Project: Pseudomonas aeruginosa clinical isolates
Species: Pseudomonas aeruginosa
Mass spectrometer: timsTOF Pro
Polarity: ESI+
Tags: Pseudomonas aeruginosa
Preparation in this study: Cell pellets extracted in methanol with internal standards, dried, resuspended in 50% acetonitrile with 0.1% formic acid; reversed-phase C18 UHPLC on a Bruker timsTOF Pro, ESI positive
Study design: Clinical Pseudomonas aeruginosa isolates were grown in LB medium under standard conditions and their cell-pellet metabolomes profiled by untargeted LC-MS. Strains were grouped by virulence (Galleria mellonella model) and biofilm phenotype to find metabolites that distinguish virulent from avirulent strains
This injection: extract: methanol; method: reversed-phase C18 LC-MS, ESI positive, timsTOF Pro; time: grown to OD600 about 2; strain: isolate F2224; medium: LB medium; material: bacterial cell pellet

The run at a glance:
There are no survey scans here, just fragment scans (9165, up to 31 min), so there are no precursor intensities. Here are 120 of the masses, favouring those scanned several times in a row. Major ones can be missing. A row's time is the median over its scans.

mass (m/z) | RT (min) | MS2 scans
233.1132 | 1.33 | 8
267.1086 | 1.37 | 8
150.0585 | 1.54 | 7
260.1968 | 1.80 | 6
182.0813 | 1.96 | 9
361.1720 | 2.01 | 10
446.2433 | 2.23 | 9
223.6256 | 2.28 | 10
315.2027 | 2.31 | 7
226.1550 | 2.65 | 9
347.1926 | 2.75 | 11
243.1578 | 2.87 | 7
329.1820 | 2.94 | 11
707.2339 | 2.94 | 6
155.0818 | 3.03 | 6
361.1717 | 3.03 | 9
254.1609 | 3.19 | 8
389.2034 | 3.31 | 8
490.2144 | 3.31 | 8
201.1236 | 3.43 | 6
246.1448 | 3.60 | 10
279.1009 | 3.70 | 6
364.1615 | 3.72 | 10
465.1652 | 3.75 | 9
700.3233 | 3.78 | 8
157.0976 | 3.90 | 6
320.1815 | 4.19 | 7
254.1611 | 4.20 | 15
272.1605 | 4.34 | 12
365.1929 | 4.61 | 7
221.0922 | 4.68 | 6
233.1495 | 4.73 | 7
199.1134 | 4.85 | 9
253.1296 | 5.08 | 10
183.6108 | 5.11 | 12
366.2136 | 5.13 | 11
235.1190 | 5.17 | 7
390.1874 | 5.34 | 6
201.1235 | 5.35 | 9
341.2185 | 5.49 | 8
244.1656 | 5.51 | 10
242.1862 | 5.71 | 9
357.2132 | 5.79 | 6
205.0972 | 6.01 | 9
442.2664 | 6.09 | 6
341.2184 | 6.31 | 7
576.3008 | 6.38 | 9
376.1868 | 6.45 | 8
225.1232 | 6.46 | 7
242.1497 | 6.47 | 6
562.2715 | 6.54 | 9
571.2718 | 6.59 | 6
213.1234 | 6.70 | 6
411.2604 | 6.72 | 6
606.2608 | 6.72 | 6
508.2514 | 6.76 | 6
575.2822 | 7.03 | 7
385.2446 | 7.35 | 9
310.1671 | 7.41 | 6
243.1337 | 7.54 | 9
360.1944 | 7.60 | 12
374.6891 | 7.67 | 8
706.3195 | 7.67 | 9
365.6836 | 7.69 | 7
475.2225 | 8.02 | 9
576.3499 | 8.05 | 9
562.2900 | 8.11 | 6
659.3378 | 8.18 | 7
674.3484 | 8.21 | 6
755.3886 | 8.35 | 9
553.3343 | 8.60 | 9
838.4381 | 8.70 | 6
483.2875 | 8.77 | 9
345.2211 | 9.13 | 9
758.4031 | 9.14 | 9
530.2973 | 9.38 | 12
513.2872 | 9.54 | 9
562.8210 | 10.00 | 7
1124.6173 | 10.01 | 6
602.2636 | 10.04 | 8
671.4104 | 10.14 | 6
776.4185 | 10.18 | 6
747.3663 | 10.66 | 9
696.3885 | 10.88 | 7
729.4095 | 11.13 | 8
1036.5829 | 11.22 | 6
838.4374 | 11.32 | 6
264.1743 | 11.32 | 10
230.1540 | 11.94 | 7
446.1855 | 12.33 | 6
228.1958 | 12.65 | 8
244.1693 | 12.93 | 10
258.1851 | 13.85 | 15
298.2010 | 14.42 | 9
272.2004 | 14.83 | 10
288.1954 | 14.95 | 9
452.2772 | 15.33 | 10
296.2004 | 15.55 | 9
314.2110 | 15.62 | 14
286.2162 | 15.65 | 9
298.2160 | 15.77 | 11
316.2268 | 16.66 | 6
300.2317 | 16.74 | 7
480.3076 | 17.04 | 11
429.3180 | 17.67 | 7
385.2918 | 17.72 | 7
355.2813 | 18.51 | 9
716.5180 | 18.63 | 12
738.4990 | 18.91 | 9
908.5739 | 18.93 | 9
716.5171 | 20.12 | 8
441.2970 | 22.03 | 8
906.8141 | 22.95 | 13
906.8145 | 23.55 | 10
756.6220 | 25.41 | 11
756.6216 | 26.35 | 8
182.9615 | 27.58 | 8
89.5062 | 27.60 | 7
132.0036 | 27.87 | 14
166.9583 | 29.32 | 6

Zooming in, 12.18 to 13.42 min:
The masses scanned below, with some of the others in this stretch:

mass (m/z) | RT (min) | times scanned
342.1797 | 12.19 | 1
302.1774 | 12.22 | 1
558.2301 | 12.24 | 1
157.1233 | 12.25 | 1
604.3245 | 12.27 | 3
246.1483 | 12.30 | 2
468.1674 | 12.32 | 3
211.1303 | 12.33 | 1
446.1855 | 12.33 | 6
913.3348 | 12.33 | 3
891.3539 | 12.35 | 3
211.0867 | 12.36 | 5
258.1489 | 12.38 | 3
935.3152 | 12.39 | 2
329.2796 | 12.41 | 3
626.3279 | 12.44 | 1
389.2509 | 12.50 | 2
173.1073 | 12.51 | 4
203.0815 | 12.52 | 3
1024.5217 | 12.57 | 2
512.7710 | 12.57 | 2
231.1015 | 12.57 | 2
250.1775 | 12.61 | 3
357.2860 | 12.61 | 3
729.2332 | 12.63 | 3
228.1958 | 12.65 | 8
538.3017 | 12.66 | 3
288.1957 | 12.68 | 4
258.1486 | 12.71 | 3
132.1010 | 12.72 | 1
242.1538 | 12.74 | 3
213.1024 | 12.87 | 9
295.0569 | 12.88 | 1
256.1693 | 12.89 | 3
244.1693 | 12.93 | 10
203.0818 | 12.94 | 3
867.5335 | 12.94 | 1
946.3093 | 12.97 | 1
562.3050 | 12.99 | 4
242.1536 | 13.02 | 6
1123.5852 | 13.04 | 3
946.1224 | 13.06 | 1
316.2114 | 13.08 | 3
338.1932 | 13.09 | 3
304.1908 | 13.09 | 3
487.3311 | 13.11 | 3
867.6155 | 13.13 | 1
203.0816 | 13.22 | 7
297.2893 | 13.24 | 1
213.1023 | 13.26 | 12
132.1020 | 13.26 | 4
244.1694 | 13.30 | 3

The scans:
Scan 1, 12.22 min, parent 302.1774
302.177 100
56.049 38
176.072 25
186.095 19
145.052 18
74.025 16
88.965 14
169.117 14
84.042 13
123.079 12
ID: Fragments with one fitting formula: 56.049 C3H6N+. No formula scored well. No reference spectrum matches.

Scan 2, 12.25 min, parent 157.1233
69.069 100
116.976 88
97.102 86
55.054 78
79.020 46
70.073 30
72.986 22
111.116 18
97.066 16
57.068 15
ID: Losses from the precursor: C2H4O2 to 97.102. Fragments with one fitting formula: 97.066 C6H9O+, 69.069 C5H9+, 55.054 C4H7+. No formula scored well. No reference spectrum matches.

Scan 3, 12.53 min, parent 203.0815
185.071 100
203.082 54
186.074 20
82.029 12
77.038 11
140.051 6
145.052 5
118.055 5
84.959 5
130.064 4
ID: [M+H]+ of C11H10N2O2; best candidate, uncertain: Vasicinone, O=c1c2ccccc2nc2n1CCC2O. This scan alone may not settle the call. Confidence 0.54.
Structure candidates for C11H10N2O2 [M+H]+, most likely first:
  Vasicinone, O=c1c2ccccc2nc2n1CCC2O 0.54
  none of these 0.46
Peak assignments:
  m/z 77.038 C6H5+
  m/z 82.029 C4H4NO+
  m/z 140.051 C10H6N+
  m/z 185.071 C11H9N2O+
  m/z 203.082 C11H11N2O2+ (precursor)

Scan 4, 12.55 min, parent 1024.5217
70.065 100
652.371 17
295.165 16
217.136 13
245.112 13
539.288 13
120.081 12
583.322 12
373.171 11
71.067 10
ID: Fragments with one fitting formula: 120.081 C8H10N+, 70.065 C4H8N+. Commonly read as 70.065 (proline immonium), though other structures fit. No formula scored well. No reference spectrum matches.

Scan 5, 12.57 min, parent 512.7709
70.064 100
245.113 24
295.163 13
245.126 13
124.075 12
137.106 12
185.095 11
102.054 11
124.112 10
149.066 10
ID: Fragments with one fitting formula: 124.112 C8H14N+, 102.054 C4H8NO2+. No formula scored well. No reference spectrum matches.

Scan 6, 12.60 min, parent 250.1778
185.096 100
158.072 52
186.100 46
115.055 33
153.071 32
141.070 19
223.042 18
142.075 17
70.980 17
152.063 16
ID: The ion is C13H25NNaO2+. This ion alone may not settle the call. Much of the strong signal is not assigned to this ion.

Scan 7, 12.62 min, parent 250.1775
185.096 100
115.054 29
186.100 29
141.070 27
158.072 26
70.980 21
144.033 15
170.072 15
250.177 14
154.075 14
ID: The ion is C13H25NNaO2+. This ion alone may not settle the call. Much of the strong signal is not assigned to this ion.

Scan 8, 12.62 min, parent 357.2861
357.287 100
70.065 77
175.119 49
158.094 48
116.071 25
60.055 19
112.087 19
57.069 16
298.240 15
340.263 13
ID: [M+H]+ of C18H36N4O3; a weak lead is Arg-C12:0, CCCCCCCCCCCC(=O)NC(CCCNC(=N)N)C(=O)O or something close to it. Confidence 0.63. Class: Carboxylic acids and derivatives.
Peak assignments:
  m/z 57.069 C4H9+
  m/z 70.065 C4H8N+
  m/z 112.087 C5H10N3+
  m/z 116.071 C5H10NO2+
  m/z 175.119 C6H15N4O2+
  m/z 357.287 C18H37N4O3+ (precursor)

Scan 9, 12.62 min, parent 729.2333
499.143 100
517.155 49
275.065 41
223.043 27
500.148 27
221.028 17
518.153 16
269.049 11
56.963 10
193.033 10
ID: No formula scored well. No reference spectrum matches.

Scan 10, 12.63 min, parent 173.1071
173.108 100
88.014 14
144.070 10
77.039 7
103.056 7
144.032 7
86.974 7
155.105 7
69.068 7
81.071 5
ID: The ion is C11H13N2+. This scan alone may not settle the call.

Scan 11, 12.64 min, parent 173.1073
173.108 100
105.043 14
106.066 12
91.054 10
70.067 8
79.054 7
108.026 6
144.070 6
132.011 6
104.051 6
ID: Best ion formula, uncertain: C11H13N2+.

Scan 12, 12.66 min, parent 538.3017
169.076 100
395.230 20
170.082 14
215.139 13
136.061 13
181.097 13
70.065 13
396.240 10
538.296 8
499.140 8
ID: Fragments with one fitting formula: 70.065 C4H8N+. No formula scored well. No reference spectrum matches.

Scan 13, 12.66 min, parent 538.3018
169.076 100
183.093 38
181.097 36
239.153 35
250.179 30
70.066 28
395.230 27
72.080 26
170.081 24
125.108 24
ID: Fragments with one fitting formula: 125.108 C7H13N2+, 70.066 C4H8N+. Commonly read as 70.066 (proline immonium), though other structures fit. No formula scored well. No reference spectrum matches.

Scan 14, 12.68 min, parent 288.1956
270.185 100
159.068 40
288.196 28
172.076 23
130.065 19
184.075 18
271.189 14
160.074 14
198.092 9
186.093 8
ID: The ion is C18H26NO2+. This scan alone may not settle the call. Confidence 0.96.
Peak assignments:
  m/z 130.065 C9H8N+
  m/z 159.068 C10H9NO+•
  m/z 172.076 C11H10NO+
  m/z 270.185 C18H24NO+
  m/z 288.196 C18H26NO2+ (precursor)

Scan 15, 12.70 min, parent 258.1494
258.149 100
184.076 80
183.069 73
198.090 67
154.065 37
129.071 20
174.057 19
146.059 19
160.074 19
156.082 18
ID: Fragments with one fitting formula: 156.082 C11H10N+, 129.071 C10H9+. No formula scored well. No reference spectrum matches.

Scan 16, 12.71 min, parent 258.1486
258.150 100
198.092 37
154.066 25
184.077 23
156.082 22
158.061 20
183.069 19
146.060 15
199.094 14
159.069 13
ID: No formula scored well. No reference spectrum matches.

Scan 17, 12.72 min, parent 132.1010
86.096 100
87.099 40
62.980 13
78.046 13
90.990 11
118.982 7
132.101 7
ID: C6H14NO2+; most likely C6H13NO2 as [M+H]+. No structure assigned. Confidence 0.85. Class: Carboxylic acids and derivatives. This scan alone may not settle the call.
Structure candidates for C6H13NO2 [M+H]+, most likely first:
  Leucine, CC(C)CC(N)C(=O)O 0.27
  Isoleucine, CCC(C)C(N)C(=O)O 0.04
  none of these 0.69
Peak assignments:
  m/z 78.046 C6H6+•
  m/z 86.096 C5H12N+
  m/z 132.101 C6H14NO2+ (precursor)

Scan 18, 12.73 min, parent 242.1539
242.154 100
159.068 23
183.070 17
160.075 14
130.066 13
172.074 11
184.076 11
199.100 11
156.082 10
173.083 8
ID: Fragments with one fitting formula: 130.066 C9H8N+. Commonly read as 130.066 (indole methylene), though other structures fit. No formula scored well. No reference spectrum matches.

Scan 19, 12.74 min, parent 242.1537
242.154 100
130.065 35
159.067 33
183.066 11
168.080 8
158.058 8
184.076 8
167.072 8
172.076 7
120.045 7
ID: The ion is C16H20NO+. This scan alone may not settle the call. Confidence 0.98.
Peak assignments:
  m/z 120.045 C7H6NO+
  m/z 130.065 C9H8N+
  m/z 159.067 C10H9NO+•
  m/z 172.076 C11H10NO+
  m/z 184.076 C12H10NO+
  m/z 242.154 C16H20NO+ (precursor)

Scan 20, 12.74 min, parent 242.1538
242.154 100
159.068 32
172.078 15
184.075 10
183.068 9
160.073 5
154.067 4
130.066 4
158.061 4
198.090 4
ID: Fragments with one fitting formula: 130.066 C9H8N+. No formula scored well. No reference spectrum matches.

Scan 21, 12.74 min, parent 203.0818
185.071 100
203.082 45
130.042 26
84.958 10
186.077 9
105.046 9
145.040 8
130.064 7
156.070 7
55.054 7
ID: [M+H]+ of C11H10N2O2; best candidate, uncertain: Vasicinone, O=c1c2ccccc2nc2n1CCC2O. Confidence 0.58.
Structure candidates for C11H10N2O2 [M+H]+, most likely first:
  Vasicinone, O=c1c2ccccc2nc2n1CCC2O 0.58
  none of these 0.42
Peak assignments:
  m/z 55.054 C4H7+
  m/z 130.042 C9H6O+•
  m/z 145.040 C8H5N2O+
  m/z 185.071 C11H9N2O+
  m/z 203.082 C11H11N2O2+ (precursor)

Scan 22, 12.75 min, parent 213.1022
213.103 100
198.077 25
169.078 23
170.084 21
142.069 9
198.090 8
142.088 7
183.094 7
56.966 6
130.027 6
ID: The ion is C13H13N2O+.

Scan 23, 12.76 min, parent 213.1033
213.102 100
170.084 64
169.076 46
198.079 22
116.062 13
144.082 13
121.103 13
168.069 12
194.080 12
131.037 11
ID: Likely Harmine, COc1ccc2c(c1)[nH]c1c(C)nccc12 (C13H12N2O, [M+H]+). This scan alone may not settle the call. Confidence 0.76.
Structure candidates for C13H12N2O [M+H]+, most likely first:
  Harmine, COc1ccc2c(c1)[nH]c1c(C)nccc12 0.76
  none of these 0.24
Peak assignments:
  m/z 116.062 C9H8+•
  m/z 131.037 C8H5NO+•
  m/z 144.082 C10H10N+
  m/z 168.069 C11H8N2+•
  m/z 169.076 C11H9N2+
  m/z 170.084 C11H10N2+•
  m/z 198.079 C12H10N2O+•
  m/z 213.102 C13H13N2O+ (precursor)

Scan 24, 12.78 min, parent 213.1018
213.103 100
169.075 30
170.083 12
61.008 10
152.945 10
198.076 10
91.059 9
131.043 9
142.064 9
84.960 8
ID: C13H13N2O+; most likely C13H12N2O as [M+H]+. No structure assigned.

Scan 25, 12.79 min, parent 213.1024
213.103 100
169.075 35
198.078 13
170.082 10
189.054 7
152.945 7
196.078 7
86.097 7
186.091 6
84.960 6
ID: C13H13N2O+; most likely C13H12N2O as [M+H]+. No structure assigned.

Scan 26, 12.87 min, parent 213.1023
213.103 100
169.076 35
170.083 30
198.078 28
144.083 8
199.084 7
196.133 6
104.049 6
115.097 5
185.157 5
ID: The ion is C13H13N2O+. This scan alone may not settle the call.

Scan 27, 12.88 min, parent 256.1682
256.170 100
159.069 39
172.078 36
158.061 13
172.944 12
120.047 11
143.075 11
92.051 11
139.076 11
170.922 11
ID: Best ion formula, uncertain: C17H22NO+. This scan alone may not settle the call.

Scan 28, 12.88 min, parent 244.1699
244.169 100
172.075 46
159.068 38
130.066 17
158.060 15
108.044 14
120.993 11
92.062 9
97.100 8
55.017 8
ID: [M+H]+ of C16H21NO; a weak lead is HHQ, CCCCCCCc1cc(=O)c2ccccc2[nH]1 or something close to it. Confidence 0.51. Class: Quinolines and derivatives.
Structure candidates for C16H21NO [M+H]+, most likely first:
  HHQ, CCCCCCCc1cc(=O)c2ccccc2[nH]1 0.36
  2-(5-methylhexyl)-1H-quinolin-4-one, CC(C)CCCCc1cc(=O)c2ccccc2[nH]1 0.05
  none of these 0.59
Peak assignments:
  m/z 92.062 C7H8+•
  m/z 97.100 C7H13+
  m/z 108.044 C6H6NO+
  m/z 158.060 C10H8NO+
  m/z 159.068 C10H9NO+•
  m/z 172.075 C11H10NO+
  m/z 244.169 C16H22NO+ (precursor)

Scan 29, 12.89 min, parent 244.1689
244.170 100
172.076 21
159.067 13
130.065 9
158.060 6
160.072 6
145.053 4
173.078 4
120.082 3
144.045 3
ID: C16H22NO+; most likely C16H21NO as [M+H]+. No structure assigned. Confidence 0.84. Class: Quinolines and derivatives. This scan alone may not settle the call.
Structure candidates for C16H21NO [M+H]+, most likely first:
  HHQ, CCCCCCCc1cc(=O)c2ccccc2[nH]1 0.26
  2-(5-methylhexyl)-1H-quinolin-4-one, CC(C)CCCCc1cc(=O)c2ccccc2[nH]1 0.06
  none of these 0.68
Peak assignments:
  m/z 120.082 C8H10N+
  m/z 130.065 C9H8N+
  m/z 144.045 C9H6NO+
  m/z 145.053 C9H7NO+•
  m/z 158.060 C10H8NO+
  m/z 159.067 C10H9NO+•
  m/z 172.076 C11H10NO+
  m/z 244.170 C16H22NO+ (precursor)

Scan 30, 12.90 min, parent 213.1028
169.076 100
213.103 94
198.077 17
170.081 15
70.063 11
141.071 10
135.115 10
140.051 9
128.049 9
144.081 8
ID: C13H13N2O+; most likely C13H12N2O as [M+H]+. No structure assigned. Confidence 0.89.
Structure candidates for C13H12N2O [M+H]+, most likely first:
  Harmine, COc1ccc2c(c1)[nH]c1c(C)nccc12 0.39
  6-Methoxyharman, COc1ccc2[nH]c3c(C)nccc3c2c1 0.11
  7-methoxy-1-methyl-5H-pyrido[4,3-b]indole, COc1ccc2c(c1)[nH]c1ccnc(C)c12 0.08
  none of these 0.42
Peak assignments:
  m/z 128.049 C9H6N+
  m/z 140.051 C10H6N+
  m/z 141.071 C11H9+
  m/z 144.081 C10H10N+
  m/z 169.076 C11H9N2+
  m/z 213.103 C13H13N2O+ (precursor)

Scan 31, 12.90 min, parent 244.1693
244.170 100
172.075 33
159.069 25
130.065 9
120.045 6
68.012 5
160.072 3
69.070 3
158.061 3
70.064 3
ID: Likely HHQ, CCCCCCCc1cc(=O)c2ccccc2[nH]1 (C16H21NO, [M+H]+). Confidence 0.83. Class: Quinolines and derivatives.
Structure candidates for C16H21NO [M+H]+, most likely first:
  HHQ, CCCCCCCc1cc(=O)c2ccccc2[nH]1 0.83
  none of these 0.17
Peak assignments:
  m/z 69.070 C5H9+
  m/z 70.064 C4H8N+
  m/z 120.045 C7H6NO+
  m/z 130.065 C9H8N+
  m/z 158.061 C10H8NO+ (*Cc1cc(=O)c2ccccc2[nH]1)
  m/z 159.069 C10H9NO+•
  m/z 172.075 C11H10NO+ (*CCc1cc(=O)c2ccccc2[nH]1)
  m/z 244.170 C16H22NO+ (precursor)

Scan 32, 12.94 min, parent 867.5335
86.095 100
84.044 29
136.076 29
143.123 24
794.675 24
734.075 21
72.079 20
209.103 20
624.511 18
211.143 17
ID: Fragments with one fitting formula: 84.044 C4H6NO+. Commonly read as 84.044 (glutamate or glutamine fragment), though other structures fit. No formula scored well. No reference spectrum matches.

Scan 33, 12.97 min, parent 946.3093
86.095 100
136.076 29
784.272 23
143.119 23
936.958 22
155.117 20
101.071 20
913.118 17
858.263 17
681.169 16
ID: Fragments with one fitting formula: 143.119 C7H15N2O+, 136.076 C8H10NO+, 101.071 C4H9N2O+. Commonly read as 136.076 (tyrosine immonium), though other structures fit. No formula scored well. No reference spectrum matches.

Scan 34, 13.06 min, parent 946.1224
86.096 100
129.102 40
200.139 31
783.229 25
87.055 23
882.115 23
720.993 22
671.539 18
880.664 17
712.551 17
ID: Fragments with one fitting formula: 87.055 C3H7N2O+. No formula scored well. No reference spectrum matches.

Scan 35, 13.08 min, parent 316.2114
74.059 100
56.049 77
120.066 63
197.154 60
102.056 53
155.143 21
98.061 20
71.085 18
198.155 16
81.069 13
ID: [M+H]+ of C16H29NO5; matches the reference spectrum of CCCCCCCCCC(=O)CC(=O)NC(CCO)C(=O)O.
Peak assignments:
  m/z 56.049 C3H6N+
  m/z 71.085 C5H11+ (*CCCCC)
  m/z 81.069 C6H9+
  m/z 102.056 C4H8NO2+
  m/z 120.066 C4H10NO3+ (*NC(CCO)C(=O)O)
  m/z 155.143 C10H19O+ (*C(=O)CCCCCCCCC)
  m/z 197.154 C12H21O2+ (*C(=O)CC(=O)CCCCCCCCC)

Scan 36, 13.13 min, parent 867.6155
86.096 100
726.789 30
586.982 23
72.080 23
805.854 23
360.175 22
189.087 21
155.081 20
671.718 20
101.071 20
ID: Fragments with one fitting formula: 101.071 C4H9N2O+, 86.096 C5H12N+, 72.080 C4H10N+. Commonly read as 86.096 (leucine or isoleucine immonium), though other structures fit. No formula scored well. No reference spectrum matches.

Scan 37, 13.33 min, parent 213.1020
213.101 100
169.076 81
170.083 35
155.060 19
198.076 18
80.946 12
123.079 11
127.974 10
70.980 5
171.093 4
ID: C13H13N2O+; most likely C13H12N2O as [M+H]+. No structure assigned. This scan alone may not settle the call. Confidence 0.86.
Peak assignments:
  m/z 155.060 C10H7N2+
  m/z 169.076 C11H9N2+
  m/z 170.083 C11H10N2+•
  m/z 213.101 C13H13N2O+ (precursor)

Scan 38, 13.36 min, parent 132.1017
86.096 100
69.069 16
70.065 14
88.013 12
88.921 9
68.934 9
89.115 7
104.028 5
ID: [M+H]+ of C6H13NO2; a weak lead is Isoleucine, CCC(C)C(N)C(=O)O or something close to it. Confidence 0.52.
Peak assignments:
  m/z 70.065 C4H8N+
  m/z 86.096 C5H12N+

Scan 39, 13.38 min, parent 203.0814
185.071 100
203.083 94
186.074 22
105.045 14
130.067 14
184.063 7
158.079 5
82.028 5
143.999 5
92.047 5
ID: Likely Vasicinone, O=c1c2ccccc2nc2n1CCC2O (C11H10N2O2, [M+H]+). Confidence 0.83. Class: Diazanaphthalenes. This scan alone may not settle the call.
Structure candidates for C11H10N2O2 [M+H]+, most likely first:
  Vasicinone, O=c1c2ccccc2nc2n1CCC2O 0.83
  none of these 0.17
Peak assignments:
  m/z 82.028 C4H4NO+
  m/z 105.045 C6H5N2+
  m/z 185.071 C11H9N2O+
  m/z 203.083 C11H11N2O2+ (precursor)

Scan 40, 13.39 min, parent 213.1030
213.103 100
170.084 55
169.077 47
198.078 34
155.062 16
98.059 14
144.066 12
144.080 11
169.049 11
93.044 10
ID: C13H13N2O+; most likely C13H12N2O as [M+H]+. No structure assigned. This scan alone may not settle the call. Confidence 0.87.
Structure candidates for C13H12N2O [M+H]+, most likely first:
  Harmine, COc1ccc2c(c1)[nH]c1c(C)nccc12 0.39
  6-Methoxyharman, COc1ccc2[nH]c3c(C)nccc3c2c1 0.09
  none of these 0.52
Peak assignments:
  m/z 93.044 C5H5N2+
  m/z 98.059 C5H8NO+
  m/z 144.080 C10H10N+
  m/z 169.077 C11H9N2+
  m/z 170.084 C11H10N2+•
  m/z 213.103 C13H13N2O+ (precursor)

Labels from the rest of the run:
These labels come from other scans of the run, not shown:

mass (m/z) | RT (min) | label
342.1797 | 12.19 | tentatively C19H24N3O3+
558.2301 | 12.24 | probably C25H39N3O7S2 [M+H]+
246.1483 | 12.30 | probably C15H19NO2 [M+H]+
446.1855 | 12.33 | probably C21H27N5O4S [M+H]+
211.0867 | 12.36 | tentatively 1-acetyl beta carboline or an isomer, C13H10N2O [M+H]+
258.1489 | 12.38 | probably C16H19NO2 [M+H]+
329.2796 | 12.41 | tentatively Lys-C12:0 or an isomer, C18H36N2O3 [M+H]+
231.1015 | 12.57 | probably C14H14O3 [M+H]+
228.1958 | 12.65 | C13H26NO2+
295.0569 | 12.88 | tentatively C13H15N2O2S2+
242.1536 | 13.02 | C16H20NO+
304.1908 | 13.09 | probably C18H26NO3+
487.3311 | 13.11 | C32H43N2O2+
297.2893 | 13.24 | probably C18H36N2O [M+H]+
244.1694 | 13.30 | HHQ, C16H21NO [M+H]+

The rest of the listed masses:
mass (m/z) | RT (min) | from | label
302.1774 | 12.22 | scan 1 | not assigned
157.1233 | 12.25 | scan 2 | not assigned
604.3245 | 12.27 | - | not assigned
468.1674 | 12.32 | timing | probably [M+Na]+ of the molecule that gives 446.1855 (C21H27N5O4S)
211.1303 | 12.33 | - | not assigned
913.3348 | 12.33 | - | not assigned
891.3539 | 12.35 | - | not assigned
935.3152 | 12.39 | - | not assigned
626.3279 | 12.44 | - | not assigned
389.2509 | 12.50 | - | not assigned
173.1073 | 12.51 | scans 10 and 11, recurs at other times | probably C11H13N2+ (perhaps background, or a peak's tail)
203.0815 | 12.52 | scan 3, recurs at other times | tentatively Vasicinone, C11H10N2O2 [M+H]+ (perhaps background, or a peak's tail)
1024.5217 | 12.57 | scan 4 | not assigned
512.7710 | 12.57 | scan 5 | not assigned
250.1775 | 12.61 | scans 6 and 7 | probably C13H25NNaO2+ (the spectrum may be mixed)
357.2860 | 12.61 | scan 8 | tentatively Arg-C12:0 or an isomer, C18H36N4O3 [M+H]+
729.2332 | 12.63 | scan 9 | not assigned
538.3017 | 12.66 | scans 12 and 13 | not assigned
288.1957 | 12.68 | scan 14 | probably C18H26NO2+
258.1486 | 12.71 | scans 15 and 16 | not assigned
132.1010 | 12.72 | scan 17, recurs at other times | probably C6H13NO2 [M+H]+ (perhaps background, or a peak's tail)
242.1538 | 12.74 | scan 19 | probably C16H20NO+
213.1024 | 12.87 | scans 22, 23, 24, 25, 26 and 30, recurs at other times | likely Harmine, C13H12N2O [M+H]+ (perhaps background, or a peak's tail)
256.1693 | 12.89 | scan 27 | tentatively C17H22NO+
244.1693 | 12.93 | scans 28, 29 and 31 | likely HHQ, C16H21NO [M+H]+
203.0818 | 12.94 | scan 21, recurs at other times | tentatively Vasicinone, C11H10N2O2 [M+H]+ (perhaps background, or a peak's tail)
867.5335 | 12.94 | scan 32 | not assigned
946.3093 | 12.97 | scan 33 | not assigned
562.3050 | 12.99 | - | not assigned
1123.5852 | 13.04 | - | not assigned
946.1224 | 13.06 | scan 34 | not assigned
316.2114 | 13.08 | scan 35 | putatively CCCCCCCCCC(=O)CC(=O)NC(CCO)C(=O)O, C16H29NO5 [M+H]+
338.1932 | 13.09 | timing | probably [M+Na]+ of the molecule that gives 316.2114 (putatively CCCCCCCCCC(=O)CC(=O)NC(CCO)C(=O)O)
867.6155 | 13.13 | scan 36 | not assigned
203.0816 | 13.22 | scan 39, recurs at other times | likely Vasicinone, C11H10N2O2 [M+H]+ (perhaps background, or a peak's tail)
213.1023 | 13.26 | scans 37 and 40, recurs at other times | probably C13H12N2O [M+H]+ (perhaps background, or a peak's tail)
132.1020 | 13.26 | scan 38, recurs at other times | tentatively Isoleucine or an isomer, C6H13NO2 [M+H]+ (perhaps background, or a peak's tail)

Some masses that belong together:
- At 12.33 min, 2 masses probably come from one molecule, C21H27N5O4S: 446.1855 [M+H]+ and 468.1674 [M+Na]+.
- At 13.08 min, 2 masses probably come from one molecule, putatively CCCCCCCCCC(=O)CC(=O)NC(CCO)C(=O)O (C16H29NO5): 316.2114 [M+H]+ and 338.1932 [M+Na]+.